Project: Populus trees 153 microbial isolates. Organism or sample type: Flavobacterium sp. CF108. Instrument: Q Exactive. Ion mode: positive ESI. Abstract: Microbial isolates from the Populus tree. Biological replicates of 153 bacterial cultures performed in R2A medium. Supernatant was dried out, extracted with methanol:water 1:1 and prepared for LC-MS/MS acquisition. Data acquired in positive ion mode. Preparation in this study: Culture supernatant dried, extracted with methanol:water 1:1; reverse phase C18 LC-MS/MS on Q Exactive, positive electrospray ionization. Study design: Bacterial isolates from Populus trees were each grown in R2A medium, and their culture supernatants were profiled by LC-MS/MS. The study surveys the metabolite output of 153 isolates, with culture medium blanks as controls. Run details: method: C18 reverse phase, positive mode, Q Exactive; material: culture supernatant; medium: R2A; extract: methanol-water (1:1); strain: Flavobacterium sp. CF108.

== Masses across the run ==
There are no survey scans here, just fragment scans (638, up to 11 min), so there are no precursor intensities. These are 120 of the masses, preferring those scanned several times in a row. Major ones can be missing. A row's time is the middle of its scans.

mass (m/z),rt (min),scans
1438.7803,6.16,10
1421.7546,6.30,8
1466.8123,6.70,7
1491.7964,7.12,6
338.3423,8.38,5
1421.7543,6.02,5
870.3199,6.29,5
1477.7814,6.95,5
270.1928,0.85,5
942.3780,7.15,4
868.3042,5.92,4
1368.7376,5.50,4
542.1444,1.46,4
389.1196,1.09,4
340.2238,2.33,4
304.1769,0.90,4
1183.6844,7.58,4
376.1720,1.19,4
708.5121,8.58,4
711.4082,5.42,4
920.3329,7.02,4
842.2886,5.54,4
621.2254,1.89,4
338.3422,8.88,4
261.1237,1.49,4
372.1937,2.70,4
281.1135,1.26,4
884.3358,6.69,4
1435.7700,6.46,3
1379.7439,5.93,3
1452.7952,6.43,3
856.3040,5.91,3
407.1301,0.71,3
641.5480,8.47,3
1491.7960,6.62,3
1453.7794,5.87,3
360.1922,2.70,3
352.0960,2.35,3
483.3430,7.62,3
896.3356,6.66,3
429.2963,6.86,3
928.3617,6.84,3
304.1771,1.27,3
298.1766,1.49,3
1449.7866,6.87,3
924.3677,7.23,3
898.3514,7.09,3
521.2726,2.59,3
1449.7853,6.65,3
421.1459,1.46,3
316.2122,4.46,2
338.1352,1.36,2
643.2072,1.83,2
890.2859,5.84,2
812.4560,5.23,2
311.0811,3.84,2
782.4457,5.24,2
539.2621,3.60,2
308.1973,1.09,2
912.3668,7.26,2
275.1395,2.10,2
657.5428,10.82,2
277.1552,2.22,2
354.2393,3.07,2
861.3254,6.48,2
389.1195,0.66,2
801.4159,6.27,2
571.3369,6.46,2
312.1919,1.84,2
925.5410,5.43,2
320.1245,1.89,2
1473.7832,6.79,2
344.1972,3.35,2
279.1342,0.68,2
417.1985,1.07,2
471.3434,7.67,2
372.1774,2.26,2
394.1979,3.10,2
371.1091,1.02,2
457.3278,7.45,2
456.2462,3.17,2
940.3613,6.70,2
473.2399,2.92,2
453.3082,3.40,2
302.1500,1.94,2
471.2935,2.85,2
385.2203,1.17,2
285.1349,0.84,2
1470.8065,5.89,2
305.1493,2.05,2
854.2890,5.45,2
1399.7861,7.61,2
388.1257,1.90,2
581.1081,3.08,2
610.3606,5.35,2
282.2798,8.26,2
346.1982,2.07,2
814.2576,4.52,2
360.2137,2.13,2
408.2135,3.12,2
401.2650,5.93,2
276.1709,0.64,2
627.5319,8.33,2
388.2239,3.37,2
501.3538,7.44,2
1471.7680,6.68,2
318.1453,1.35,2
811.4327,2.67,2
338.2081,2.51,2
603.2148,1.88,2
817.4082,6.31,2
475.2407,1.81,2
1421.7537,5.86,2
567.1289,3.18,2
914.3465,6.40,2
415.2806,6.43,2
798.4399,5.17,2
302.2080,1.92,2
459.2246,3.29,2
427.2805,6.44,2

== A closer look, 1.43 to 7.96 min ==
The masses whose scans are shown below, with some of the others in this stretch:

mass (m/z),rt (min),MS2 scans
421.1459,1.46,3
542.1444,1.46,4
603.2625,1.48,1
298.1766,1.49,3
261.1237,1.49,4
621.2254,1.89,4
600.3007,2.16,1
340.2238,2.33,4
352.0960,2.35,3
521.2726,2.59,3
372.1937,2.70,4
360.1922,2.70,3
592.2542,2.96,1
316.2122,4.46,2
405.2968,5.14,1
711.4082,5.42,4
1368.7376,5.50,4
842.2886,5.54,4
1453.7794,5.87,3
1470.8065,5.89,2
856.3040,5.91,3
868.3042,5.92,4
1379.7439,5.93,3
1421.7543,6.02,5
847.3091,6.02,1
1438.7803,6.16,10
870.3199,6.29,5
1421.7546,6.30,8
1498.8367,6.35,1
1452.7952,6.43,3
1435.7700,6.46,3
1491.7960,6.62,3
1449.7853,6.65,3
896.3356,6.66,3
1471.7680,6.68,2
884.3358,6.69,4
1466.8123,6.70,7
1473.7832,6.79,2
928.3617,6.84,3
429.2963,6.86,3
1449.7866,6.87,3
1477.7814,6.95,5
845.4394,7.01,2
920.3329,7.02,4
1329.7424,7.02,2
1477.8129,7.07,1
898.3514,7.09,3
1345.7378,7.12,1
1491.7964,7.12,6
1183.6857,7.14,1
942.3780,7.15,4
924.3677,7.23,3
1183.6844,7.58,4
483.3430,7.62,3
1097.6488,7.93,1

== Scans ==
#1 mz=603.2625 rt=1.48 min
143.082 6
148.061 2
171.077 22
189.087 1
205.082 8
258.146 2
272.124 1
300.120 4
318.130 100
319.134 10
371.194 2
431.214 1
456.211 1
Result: Tentative composition C33H36FN4O6+.
Chance of each structure for C33H35FN4O6 [M+H]+: COc1cc(-c2cccc(-c3cccc(NC(=O)c4c[nH]c(=O)n(C)c4=O)c3C)c2C)cc(F)c1CNC1CCOCC1O: 17%; COc1cc(-c2cccc(-c3cccc(NC(=O)c4cn(C)c(=O)n(C)c4=O)c3C)c2C)cc(F)c1CNC1COCC1O: 7%; not listed: 76%
Assigned peaks: 143.082: C6H11N2O2+; 171.077: C7H11N2O3+; 205.082: C7H13N2O5+; 318.130: C21H17FNO+

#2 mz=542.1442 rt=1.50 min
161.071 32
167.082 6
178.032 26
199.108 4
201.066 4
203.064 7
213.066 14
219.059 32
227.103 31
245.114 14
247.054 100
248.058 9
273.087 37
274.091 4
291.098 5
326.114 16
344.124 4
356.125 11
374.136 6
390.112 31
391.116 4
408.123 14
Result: Ranked ion formulas (unconfirmed): C22H28N3O11S+, score 0.12. By mass alone: 167.082 C8H11N2O2+.

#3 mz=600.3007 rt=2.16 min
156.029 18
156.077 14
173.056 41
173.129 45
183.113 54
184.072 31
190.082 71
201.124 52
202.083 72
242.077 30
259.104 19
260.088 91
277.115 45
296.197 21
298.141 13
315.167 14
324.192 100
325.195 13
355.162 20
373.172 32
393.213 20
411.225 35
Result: By mass alone: 173.129 C8H17N2O2+, 173.056 C6H9N2O4+, 156.077 C6H10N3O2+, 156.029 C6H6NO4+.

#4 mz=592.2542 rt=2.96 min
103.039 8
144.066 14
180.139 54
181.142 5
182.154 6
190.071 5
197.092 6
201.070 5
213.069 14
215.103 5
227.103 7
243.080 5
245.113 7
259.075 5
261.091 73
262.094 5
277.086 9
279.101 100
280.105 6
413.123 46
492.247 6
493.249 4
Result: By mass alone: 144.066 C6H10NO3+, 103.039 C4H7O3+.

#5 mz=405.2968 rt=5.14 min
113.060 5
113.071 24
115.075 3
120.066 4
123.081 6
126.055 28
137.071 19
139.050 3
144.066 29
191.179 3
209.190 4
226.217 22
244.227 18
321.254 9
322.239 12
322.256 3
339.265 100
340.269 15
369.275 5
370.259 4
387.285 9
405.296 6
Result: Ranked ion formulas (unconfirmed): C20H41N2O6+, score 0.86. If right, neutral C20H40N2O6, [M+H]+. Assuming C20H41N2O6+: assigned ions: 387.285 C20H39N2O5+, 370.259 C20H36NO5+, 369.275 C20H37N2O4+, 339.265 C19H35N2O3+, 322.239 C19H32NO3+, 321.254 C19H33N2O2+, 244.227 C14H30NO2+, 226.217 C14H28NO+, 144.066 C6H10NO3+, 137.071 C7H9N2O+, 126.055 C6H8NO2+, 123.081 C8H11O+, 113.071 C5H9N2O+, 113.060 C6H9O2+.

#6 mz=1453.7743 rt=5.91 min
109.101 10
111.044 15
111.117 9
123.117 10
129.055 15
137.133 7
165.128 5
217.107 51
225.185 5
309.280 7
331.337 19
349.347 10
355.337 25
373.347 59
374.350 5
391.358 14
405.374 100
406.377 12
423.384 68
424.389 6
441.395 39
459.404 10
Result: By mass alone: 165.128 C11H17O+, 137.133 C10H17+, 129.055 C6H9O3+, 123.117 C9H15+, 111.117 C8H15+, 111.044 C6H7O2+, 109.101 C8H13+.

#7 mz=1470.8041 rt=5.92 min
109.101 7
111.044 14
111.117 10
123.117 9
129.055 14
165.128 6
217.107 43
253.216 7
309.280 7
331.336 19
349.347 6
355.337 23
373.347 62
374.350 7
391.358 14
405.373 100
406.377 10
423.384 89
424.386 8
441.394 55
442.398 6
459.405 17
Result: By mass alone: 165.128 C11H17O+, 129.055 C6H9O3+, 123.117 C9H15+, 111.117 C8H15+, 111.044 C6H7O2+, 109.101 C8H13+.

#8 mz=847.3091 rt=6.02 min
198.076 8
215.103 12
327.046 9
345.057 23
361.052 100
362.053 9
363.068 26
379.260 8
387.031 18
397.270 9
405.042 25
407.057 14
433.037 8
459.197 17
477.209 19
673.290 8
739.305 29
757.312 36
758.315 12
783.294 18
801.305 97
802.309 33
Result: Losses from the precursor: CH2O2 to 801.305, CH2O2 + H2O to 783.294.

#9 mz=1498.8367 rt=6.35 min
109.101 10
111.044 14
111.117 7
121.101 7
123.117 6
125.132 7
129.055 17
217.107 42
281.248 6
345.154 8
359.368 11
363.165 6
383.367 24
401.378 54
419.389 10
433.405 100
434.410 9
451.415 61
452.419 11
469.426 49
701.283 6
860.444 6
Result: By mass alone: 129.055 C6H9O3+, 125.132 C9H17+, 123.117 C9H15+, 121.101 C9H13+, 111.117 C8H15+, 111.044 C6H7O2+, 109.101 C8H13+.

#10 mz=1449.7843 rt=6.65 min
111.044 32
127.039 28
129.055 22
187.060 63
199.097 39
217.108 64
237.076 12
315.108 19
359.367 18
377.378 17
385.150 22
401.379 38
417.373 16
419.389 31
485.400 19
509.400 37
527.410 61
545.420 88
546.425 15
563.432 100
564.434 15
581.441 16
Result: Tentative composition C71H109N12O20+. A better scan would help confirm this.
Assigned peaks: 111.044: C6H7O2+; 127.039: C6H7O3+; 129.055: C6H9O3+; 187.060: C8H11O5+; 199.097: C10H15O4+; 217.108: C10H17O5+; 237.076: C12H13O5+; 359.367: C26H47+; 377.378: C26H49O+; 401.379: C28H49O+; 417.373: C28H49O2+; 419.389: C28H51O2+; 485.400: C32H53O3+; 509.400: C34H53O3+

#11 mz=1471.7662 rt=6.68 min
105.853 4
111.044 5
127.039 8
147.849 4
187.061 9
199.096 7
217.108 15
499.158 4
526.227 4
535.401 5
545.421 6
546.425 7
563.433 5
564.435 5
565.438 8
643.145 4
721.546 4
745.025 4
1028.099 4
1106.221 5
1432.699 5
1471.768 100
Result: By mass alone: 127.039 C6H7O3+, 111.044 C6H7O2+.

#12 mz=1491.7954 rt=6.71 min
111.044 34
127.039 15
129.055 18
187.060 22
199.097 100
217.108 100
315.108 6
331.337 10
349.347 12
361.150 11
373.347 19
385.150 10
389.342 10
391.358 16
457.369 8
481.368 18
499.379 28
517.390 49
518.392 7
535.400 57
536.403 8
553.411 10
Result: By mass alone: 129.055 C6H9O3+, 127.039 C6H7O3+, 111.044 C6H7O2+.

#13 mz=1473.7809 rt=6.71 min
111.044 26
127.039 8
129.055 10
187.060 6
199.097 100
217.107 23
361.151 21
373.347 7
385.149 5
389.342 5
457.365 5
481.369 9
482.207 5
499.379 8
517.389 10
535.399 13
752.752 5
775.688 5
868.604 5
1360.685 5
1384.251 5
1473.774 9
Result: By mass alone: 129.055 C6H9O3+, 127.039 C6H7O3+, 111.044 C6H7O2+.

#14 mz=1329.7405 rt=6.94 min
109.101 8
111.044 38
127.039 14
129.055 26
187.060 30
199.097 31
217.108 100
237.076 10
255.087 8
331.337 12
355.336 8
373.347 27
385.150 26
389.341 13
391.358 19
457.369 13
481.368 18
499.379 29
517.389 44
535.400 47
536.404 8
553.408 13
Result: Tentative composition C64H113O28+.
Assigned peaks: 109.101: C8H13+; 111.044: C6H7O2+; 127.039: C6H7O3+; 129.055: C6H9O3+; 187.060: C8H11O5+; 199.097: C10H15O4+; 217.108: C10H17O5+; 237.076: C12H13O5+; 255.087: C12H15O6+; 331.337: C24H43+; 355.336: C26H43+; 373.347: C26H45O+; 385.150: C18H25O9+; 389.341: C26H45O2+; 391.358: C26H47O2+; 457.369: C30H49O3+; 481.368: C32H49O3+; 499.379: C32H51O4+; 517.389: C32H53O5+

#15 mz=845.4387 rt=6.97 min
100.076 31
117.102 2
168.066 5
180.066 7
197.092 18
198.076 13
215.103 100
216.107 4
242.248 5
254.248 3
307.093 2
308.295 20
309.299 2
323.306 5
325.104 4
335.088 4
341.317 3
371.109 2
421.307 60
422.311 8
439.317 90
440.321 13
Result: By mass alone: 168.066 C8H10NO3+, 100.076 C5H10NO+.

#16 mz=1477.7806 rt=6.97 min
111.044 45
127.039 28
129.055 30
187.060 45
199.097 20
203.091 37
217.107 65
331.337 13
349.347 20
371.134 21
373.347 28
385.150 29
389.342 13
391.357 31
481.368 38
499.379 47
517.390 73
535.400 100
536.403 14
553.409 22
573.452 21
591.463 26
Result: By mass alone: 129.055 C6H9O3+, 127.039 C6H7O3+, 111.044 C6H7O2+.

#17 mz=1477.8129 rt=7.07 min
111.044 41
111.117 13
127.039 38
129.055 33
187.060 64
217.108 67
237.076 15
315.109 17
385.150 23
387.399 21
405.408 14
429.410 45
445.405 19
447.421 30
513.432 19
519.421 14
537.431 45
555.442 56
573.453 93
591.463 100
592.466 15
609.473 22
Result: Tentative composition C73H113N12O20+. A better scan would help confirm this.
Assigned peaks: 111.044: C6H7O2+; 111.117: C8H15+; 127.039: C6H7O3+; 129.055: C6H9O3+; 187.060: C8H11O5+; 217.108: C10H17O5+; 237.076: C12H13O5+; 387.399: C28H51+; 429.410: C30H53O+; 445.405: C30H53O2+; 447.421: C30H55O2+; 513.432: C34H57O3+; 519.421: C36H55O2+

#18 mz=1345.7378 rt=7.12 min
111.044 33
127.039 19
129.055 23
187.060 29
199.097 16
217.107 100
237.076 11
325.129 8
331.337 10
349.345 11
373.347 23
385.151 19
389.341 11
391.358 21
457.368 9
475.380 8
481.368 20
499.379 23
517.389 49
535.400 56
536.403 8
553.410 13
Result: By mass alone: 129.055 C6H9O3+, 127.039 C6H7O3+, 111.044 C6H7O2+.

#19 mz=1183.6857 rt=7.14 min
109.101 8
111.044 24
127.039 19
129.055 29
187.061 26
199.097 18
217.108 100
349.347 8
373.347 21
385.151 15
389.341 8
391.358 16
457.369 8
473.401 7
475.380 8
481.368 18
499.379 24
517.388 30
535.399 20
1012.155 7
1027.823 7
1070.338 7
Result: Ion C58H103O24+, likely [M+H]+ of C58H102O24; structure open.
Assigned peaks: 109.101: C8H13+; 111.044: C6H7O2+; 127.039: C6H7O3+; 129.055: C6H9O3+; 187.061: C8H11O5+; 199.097: C10H15O4+; 217.108: C10H17O5+; 349.347: C24H45O+; 373.347: C26H45O+; 385.151: C18H25O9+; 389.341: C26H45O2+; 391.358: C26H47O2+; 457.369: C30H49O3+; 473.401: C31H53O3+; 475.380: C30H51O4+; 481.368: C32H49O3+; 499.379: C32H51O4+; 517.388: C32H53O5+

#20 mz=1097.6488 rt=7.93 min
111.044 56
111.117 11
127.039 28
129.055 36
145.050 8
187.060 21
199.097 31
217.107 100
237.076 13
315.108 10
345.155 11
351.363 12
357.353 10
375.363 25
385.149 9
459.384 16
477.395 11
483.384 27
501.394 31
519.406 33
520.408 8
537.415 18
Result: By mass alone: 145.050 C6H9O4+, 129.055 C6H9O3+, 127.039 C6H7O3+, 111.117 C8H15+, 111.044 C6H7O2+.

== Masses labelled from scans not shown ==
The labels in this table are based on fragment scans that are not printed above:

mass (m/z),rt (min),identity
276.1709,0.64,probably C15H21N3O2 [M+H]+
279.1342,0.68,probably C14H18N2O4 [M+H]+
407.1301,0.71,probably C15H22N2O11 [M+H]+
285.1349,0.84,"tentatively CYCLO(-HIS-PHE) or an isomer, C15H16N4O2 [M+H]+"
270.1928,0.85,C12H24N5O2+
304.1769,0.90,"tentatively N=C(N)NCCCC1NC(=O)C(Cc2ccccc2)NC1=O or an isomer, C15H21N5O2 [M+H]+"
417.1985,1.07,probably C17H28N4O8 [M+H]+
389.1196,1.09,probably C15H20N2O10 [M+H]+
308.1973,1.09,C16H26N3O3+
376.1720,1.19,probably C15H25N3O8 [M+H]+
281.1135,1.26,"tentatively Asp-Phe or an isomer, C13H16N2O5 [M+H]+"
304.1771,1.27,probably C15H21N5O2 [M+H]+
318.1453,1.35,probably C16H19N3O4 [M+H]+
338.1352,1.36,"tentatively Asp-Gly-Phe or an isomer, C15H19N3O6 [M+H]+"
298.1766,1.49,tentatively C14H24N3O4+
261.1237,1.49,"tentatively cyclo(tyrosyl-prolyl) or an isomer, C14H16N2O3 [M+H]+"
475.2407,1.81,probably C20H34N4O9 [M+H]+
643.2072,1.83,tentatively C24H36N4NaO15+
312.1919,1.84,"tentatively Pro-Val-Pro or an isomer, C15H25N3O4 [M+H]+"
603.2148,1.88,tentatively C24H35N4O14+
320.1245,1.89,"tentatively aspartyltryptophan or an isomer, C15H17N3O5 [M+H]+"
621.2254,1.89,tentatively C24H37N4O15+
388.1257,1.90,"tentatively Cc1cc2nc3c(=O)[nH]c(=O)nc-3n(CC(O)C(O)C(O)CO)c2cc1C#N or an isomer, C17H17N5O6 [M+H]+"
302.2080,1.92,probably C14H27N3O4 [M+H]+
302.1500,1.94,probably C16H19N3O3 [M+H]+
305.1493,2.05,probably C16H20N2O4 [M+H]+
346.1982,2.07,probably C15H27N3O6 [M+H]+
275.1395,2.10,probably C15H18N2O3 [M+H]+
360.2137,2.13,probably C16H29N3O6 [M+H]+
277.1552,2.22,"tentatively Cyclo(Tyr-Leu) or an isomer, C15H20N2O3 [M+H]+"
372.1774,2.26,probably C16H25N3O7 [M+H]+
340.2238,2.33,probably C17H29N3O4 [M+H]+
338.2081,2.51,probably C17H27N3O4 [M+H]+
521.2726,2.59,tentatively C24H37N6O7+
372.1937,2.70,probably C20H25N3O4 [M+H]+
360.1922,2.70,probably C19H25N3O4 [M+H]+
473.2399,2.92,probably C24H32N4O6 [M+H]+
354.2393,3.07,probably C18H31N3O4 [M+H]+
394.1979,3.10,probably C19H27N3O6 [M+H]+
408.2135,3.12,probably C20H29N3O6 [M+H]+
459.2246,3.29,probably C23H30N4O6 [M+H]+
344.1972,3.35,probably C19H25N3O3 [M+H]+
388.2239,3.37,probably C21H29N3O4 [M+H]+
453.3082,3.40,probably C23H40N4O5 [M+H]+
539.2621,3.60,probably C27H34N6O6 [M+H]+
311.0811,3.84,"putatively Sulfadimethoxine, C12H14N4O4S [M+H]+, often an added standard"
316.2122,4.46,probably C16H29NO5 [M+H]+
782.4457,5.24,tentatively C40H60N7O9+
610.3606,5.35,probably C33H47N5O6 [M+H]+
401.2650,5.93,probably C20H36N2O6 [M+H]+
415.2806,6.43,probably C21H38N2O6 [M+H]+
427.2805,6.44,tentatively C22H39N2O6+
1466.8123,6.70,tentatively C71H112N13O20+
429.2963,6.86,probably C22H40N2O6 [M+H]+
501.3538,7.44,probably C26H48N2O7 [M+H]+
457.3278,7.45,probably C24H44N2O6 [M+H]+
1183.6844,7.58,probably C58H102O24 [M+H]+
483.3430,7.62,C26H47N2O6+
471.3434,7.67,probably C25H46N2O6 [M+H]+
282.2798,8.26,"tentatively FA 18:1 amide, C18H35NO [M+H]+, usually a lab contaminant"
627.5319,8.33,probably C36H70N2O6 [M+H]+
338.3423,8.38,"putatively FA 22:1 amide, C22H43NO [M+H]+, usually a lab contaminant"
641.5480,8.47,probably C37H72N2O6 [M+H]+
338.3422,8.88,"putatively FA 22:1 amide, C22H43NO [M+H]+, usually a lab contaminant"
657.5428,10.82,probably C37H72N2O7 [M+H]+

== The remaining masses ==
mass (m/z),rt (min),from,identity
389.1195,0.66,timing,probably [M+H-H2O]+ of the molecule that gives 407.1301 (C15H22N2O11)
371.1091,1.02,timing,probably [M+H-H2O]+ of the molecule that gives 389.1196 (C15H20N2O10)
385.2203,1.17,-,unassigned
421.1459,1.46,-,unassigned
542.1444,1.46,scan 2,unassigned
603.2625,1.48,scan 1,tentatively C33H36FN4O6+
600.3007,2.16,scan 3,unassigned
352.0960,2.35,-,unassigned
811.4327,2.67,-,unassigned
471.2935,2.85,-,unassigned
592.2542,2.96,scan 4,unassigned
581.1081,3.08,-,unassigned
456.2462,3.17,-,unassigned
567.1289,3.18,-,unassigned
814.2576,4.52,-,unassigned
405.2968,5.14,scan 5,unassigned
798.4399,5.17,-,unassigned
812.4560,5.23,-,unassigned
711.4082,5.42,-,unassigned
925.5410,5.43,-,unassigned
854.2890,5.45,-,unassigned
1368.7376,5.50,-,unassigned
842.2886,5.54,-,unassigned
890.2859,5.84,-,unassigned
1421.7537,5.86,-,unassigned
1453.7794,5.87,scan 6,unassigned
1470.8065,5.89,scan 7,unassigned
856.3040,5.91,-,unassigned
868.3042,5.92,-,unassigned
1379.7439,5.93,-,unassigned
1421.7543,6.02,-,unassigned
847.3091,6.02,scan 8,unassigned
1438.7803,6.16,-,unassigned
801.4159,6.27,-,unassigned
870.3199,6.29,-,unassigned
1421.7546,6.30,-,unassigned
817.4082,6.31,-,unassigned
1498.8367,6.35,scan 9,unassigned
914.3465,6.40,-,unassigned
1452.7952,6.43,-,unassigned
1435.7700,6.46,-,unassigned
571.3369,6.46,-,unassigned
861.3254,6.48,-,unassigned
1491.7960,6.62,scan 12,unassigned
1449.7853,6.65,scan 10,tentatively C71H109N12O20+
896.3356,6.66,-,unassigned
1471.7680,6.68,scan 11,unassigned
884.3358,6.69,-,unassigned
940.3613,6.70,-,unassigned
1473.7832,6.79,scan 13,unassigned
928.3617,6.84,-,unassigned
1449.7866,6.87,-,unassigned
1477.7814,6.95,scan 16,unassigned
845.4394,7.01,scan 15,unassigned
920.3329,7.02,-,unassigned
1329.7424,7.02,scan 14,tentatively C64H113O28+
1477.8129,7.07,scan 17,tentatively C73H113N12O20+
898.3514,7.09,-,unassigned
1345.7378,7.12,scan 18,unassigned
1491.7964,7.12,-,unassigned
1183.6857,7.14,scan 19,probably C58H102O24 [M+H]+
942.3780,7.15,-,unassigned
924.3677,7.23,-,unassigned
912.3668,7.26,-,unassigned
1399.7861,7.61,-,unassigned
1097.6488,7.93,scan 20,unassigned
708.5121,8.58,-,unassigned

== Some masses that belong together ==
- At 0.71 min, 2 masses probably come from one molecule, C15H22N2O11: 407.1301 [M+H]+ and 389.1195 [M+H-H2O]+.
- At 1.09 min, 2 masses probably come from one molecule, C15H20N2O10: 389.1196 [M+H]+ and 371.1091 [M+H-H2O]+.